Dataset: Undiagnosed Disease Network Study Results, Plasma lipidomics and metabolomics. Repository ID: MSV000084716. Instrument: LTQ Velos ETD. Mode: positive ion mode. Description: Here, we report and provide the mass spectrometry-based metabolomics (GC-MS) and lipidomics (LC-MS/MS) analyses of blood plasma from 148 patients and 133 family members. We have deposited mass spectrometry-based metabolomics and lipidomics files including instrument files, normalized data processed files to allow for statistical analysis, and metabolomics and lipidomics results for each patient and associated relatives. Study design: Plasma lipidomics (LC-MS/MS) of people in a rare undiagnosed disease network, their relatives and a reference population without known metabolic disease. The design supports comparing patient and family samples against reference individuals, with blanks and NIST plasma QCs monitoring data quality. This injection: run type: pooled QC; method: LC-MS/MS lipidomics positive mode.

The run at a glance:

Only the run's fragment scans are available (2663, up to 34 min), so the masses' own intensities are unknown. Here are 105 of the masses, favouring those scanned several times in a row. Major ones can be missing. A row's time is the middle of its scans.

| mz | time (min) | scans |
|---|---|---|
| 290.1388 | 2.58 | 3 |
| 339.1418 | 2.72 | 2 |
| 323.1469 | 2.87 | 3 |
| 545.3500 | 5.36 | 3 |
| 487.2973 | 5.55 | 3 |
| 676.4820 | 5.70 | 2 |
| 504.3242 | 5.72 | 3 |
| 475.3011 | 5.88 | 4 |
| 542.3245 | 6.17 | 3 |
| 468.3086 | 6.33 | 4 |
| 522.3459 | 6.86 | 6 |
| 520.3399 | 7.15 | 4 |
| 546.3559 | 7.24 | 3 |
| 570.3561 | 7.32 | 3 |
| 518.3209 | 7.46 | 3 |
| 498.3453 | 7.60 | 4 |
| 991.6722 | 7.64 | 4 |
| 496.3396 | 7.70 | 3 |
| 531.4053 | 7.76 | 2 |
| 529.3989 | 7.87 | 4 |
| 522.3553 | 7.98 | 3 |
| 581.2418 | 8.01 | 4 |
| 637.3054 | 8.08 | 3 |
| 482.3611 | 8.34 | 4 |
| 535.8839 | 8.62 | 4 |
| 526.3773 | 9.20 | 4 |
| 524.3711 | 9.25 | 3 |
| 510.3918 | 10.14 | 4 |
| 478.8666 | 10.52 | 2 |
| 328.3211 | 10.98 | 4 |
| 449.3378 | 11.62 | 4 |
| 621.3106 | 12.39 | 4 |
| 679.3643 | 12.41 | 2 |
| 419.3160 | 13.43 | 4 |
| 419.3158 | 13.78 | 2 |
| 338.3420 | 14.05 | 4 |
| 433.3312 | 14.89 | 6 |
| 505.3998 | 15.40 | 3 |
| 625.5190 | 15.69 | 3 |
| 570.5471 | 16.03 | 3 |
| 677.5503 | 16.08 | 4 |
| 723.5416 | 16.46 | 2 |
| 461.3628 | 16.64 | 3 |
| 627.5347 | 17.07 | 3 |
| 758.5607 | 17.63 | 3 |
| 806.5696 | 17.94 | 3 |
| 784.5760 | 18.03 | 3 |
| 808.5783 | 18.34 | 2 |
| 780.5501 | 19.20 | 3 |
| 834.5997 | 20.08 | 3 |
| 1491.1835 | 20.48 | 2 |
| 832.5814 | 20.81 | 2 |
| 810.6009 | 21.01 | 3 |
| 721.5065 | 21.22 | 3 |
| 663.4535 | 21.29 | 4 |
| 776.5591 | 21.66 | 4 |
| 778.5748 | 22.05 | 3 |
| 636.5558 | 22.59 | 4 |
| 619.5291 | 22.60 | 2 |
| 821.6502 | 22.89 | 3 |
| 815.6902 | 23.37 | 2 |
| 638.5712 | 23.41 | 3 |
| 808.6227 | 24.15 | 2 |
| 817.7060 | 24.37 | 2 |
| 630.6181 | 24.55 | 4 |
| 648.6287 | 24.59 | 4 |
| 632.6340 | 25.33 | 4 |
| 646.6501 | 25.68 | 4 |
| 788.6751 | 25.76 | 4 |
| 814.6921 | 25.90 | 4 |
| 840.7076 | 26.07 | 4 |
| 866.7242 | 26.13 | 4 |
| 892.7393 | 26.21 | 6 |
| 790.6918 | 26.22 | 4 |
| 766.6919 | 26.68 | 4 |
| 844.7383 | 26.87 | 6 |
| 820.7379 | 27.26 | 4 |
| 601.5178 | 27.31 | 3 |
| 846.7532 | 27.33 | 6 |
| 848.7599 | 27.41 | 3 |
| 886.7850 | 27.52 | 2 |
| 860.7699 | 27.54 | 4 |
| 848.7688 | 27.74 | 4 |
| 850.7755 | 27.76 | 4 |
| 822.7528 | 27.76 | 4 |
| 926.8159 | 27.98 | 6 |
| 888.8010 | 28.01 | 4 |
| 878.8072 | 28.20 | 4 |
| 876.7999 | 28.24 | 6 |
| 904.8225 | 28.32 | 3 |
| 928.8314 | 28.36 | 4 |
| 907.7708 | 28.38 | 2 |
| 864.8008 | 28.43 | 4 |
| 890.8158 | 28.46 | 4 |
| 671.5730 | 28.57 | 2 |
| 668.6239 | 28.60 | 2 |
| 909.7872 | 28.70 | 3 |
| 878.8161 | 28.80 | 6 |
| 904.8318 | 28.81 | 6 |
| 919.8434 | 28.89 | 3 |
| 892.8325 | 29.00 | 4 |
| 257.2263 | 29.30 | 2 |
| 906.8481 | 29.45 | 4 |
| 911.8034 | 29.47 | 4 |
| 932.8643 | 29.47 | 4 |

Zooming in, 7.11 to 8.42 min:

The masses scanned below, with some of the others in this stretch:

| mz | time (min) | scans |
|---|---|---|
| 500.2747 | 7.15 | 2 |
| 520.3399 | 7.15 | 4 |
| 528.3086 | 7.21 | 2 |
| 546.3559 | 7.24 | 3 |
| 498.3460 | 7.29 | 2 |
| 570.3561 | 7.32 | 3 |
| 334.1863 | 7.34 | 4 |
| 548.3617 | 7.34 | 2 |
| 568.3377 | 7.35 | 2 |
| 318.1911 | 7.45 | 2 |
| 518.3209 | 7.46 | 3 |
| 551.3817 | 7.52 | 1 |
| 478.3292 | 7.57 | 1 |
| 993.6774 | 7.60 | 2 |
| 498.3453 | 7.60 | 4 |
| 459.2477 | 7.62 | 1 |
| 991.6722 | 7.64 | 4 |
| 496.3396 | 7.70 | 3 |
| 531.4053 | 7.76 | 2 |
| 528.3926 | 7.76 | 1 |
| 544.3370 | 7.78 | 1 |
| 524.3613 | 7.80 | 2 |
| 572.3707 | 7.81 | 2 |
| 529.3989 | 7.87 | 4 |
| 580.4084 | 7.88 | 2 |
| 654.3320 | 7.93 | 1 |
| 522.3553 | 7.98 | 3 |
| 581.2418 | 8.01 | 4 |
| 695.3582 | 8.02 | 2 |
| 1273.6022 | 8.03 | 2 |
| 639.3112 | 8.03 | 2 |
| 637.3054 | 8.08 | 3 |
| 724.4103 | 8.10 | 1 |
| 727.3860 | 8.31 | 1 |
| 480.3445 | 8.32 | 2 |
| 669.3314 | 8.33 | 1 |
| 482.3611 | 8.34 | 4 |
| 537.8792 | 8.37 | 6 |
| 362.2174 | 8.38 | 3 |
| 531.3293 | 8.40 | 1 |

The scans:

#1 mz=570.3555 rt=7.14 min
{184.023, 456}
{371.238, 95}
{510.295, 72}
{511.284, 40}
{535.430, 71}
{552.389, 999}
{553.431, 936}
Ion formula probably C30H53NO7P+. This scan alone may not settle the call. Some main peaks are unassigned, so the spectrum may be mixed.

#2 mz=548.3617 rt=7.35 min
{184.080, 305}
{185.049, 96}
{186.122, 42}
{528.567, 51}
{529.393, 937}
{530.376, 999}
Ion formula probably C28H53NO7P+. The selected precursor is its M+2 isotope peak.

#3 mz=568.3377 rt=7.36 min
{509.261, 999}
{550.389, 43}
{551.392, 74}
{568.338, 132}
Ion formula probably C28H52NNaO7P+. This scan alone may not settle the call.

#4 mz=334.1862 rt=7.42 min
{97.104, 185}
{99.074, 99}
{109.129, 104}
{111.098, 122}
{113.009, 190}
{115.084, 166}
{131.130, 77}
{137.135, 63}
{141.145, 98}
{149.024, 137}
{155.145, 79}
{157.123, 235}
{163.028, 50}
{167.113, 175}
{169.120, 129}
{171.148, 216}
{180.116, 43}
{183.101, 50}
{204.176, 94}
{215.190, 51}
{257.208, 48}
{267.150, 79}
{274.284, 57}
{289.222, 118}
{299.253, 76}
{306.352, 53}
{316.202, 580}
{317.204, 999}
The ion is C15H28NO7+. This scan alone may not settle the call.

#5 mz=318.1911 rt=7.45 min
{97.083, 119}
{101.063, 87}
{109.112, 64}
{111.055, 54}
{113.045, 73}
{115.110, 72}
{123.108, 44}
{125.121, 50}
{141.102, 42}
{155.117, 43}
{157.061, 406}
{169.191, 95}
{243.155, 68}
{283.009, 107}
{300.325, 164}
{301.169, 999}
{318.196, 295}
The ion is C15H28NO6+. This scan alone may not settle the call.

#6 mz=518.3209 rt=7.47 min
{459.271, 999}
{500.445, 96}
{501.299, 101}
Tentatively the lipid LPC 16:0 (C24H50NO7P, [M+Na]+). This scan alone may not settle the call.

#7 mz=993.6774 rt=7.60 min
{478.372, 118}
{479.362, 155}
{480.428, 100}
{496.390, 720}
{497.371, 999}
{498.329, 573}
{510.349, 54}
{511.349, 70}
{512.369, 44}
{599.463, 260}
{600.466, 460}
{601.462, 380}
Ion formula probably C48H101N2O14P2+. The selected precursor is its M+2 isotope peak.

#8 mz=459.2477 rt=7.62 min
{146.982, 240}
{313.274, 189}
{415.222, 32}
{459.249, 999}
Tentatively C=COP(=O)(O)OCC(O)COC(=O)CCCCCCCCCCCCCCC or a related isomer (C21H41O7P, [M+Na]+). Likely class: Glycerophospholipids.
Chance of each structure for C21H41O7P [M+Na]+: C=COP(=O)(O)OCC(O)COC(=O)CCCCCCCCCCCCCCC: 0.25; CCCCCCCCCCCCCCCC(=O)OCC(O)COP1(=O)OCCO1 (in silico): 0.10; other: 0.65

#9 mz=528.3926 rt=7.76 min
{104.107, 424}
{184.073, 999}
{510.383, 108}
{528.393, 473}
Formula candidates: C28H55N3O4P+ 0.11. Neutral losses: H2O to 510.383. Fragments with one fitting formula: 104.107 C5H14NO+. Possible markers: 104.107 (choline).

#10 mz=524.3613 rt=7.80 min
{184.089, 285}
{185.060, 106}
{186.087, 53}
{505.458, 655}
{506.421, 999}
Ion formula probably C26H53NO7P+. The selected precursor is its M+2 isotope peak.

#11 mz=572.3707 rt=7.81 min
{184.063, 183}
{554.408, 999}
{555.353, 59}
The ion is C30H55NO7P+. This scan alone may not settle the call. Some main peaks are unassigned, so the spectrum may be mixed.

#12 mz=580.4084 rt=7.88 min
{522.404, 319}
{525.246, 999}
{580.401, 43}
Ion formula probably C28H59N3O7P+. This scan alone may not settle the call. Some main peaks are unassigned, so the spectrum may be mixed.

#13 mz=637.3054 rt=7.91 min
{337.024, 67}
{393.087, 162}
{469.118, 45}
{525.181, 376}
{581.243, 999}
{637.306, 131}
Ion formula probably C33H51O8P2+. This ion alone may not settle the call.

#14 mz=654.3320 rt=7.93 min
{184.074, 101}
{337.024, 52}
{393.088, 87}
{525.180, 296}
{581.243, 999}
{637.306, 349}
Ion formula probably C33H54NO8P2+.
Chance of each structure for C33H50O8P2 [M+NH4]+: CC(C)(C)c1ccc(OP2(=O)OCC3(CO2)COP(=O)(Oc2ccc(C(C)(C)C)cc2C(C)(C)C)OC3)c(C(C)(C)C)c1: 0.33; other: 0.67

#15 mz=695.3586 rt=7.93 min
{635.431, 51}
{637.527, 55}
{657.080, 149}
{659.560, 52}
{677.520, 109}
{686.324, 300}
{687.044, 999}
Ion formula probably C35H57N2O8P2+. This ion alone may not settle the call. Some main peaks are unassigned, so the spectrum may be mixed.

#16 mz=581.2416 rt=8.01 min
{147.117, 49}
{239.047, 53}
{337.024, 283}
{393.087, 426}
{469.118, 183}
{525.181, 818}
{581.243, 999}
Formula candidates: C23H42NaO15+ 0.39; C29H43O8P2+ 0.11. Neutral losses: C4H8 to 525.181. Fragments with one fitting formula: 147.117 C11H15+.

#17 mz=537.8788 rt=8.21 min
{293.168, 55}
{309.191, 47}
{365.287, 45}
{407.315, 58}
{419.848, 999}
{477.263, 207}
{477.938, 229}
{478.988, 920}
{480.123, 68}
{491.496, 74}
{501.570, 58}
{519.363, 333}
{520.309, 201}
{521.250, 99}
Likely inorganic or metal-containing ion. This scan alone may not settle the call.

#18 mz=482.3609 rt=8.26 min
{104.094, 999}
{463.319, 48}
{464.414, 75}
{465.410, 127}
The ion is C24H53NO6P+. This scan alone may not settle the call.

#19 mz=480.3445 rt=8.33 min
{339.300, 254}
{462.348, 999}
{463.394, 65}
The ion is C24H51NO6P+. This scan alone may not settle the call.

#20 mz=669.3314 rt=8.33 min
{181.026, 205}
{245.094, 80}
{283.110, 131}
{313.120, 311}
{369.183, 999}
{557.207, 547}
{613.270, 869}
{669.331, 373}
Formula candidates: C41H46N2NaO5+ 0.11. Neutral losses: C4H8 to 613.270.

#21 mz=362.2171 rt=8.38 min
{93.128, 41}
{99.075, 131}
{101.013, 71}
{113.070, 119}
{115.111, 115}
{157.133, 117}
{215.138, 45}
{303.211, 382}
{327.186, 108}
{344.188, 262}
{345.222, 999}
The ion is C17H32NO7+. This scan alone may not settle the call.

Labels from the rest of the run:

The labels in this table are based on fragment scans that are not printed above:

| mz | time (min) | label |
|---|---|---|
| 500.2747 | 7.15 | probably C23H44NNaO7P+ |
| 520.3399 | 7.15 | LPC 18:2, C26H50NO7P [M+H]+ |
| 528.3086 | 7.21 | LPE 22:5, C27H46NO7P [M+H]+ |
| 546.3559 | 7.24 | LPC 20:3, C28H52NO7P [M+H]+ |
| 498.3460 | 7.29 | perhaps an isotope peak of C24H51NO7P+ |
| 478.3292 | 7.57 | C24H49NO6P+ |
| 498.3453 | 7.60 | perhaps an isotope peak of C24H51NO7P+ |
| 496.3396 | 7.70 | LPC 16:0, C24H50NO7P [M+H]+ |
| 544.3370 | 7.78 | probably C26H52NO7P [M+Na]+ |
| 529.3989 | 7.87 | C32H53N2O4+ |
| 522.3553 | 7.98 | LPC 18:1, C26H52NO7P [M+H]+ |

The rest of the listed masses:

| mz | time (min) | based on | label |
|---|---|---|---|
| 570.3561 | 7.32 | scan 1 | tentatively C30H53NO7P+ (the spectrum may be mixed) |
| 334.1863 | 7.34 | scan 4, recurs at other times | probably C15H28NO7+ (perhaps background, or a peak's tail) |
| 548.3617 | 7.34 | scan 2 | perhaps an isotope peak of C28H53NO7P+ |
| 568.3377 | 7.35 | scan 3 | tentatively C28H52NNaO7P+ |
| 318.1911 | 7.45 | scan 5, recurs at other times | probably C15H28NO6+ (perhaps background, or a peak's tail) |
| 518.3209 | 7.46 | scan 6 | tentatively LPC 16:0, C24H50NO7P [M+Na]+ |
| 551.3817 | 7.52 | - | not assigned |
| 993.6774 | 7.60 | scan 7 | perhaps an isotope peak of C48H101N2O14P2+ |
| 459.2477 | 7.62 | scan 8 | tentatively C=COP(=O)(O)OCC(O)COC(=O)CCCCCCCCCCCCCCC or an isomer, C21H41O7P [M+Na]+ |
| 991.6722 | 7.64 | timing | probably [2M+H]+ of the molecule that gives 496.3396 (LPC 16:0) |
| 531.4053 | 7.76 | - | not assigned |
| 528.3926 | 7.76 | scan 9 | not assigned |
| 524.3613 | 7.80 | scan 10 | perhaps an isotope peak of C26H53NO7P+ |
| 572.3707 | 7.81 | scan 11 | probably C30H55NO7P+ (the spectrum may be mixed) |
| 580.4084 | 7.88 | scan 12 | tentatively C28H59N3O7P+ (the spectrum may be mixed) |
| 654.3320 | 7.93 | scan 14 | tentatively C33H54NO8P2+ |
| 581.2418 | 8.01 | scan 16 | not assigned |
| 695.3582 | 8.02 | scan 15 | tentatively C35H57N2O8P2+ (the spectrum may be mixed) |
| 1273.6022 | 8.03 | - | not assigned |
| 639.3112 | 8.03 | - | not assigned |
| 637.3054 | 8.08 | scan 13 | tentatively C33H51O8P2+ |
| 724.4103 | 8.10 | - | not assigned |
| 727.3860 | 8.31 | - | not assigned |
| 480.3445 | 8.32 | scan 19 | probably C24H51NO6P+ |
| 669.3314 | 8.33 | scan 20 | not assigned |
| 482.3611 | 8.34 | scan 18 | probably C24H53NO6P+ |
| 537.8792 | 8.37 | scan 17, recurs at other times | probably an inorganic or metal-containing ion (perhaps background, or a peak's tail) |
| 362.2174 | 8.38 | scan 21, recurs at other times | probably C17H32NO7+ (perhaps background, or a peak's tail) |
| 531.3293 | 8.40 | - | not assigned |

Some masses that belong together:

- At 7.70 min, 2 masses probably come from one molecule, LPC 16:0 (C24H50NO7P): 496.3396 [M+H]+ and 991.6722 [2M+H]+.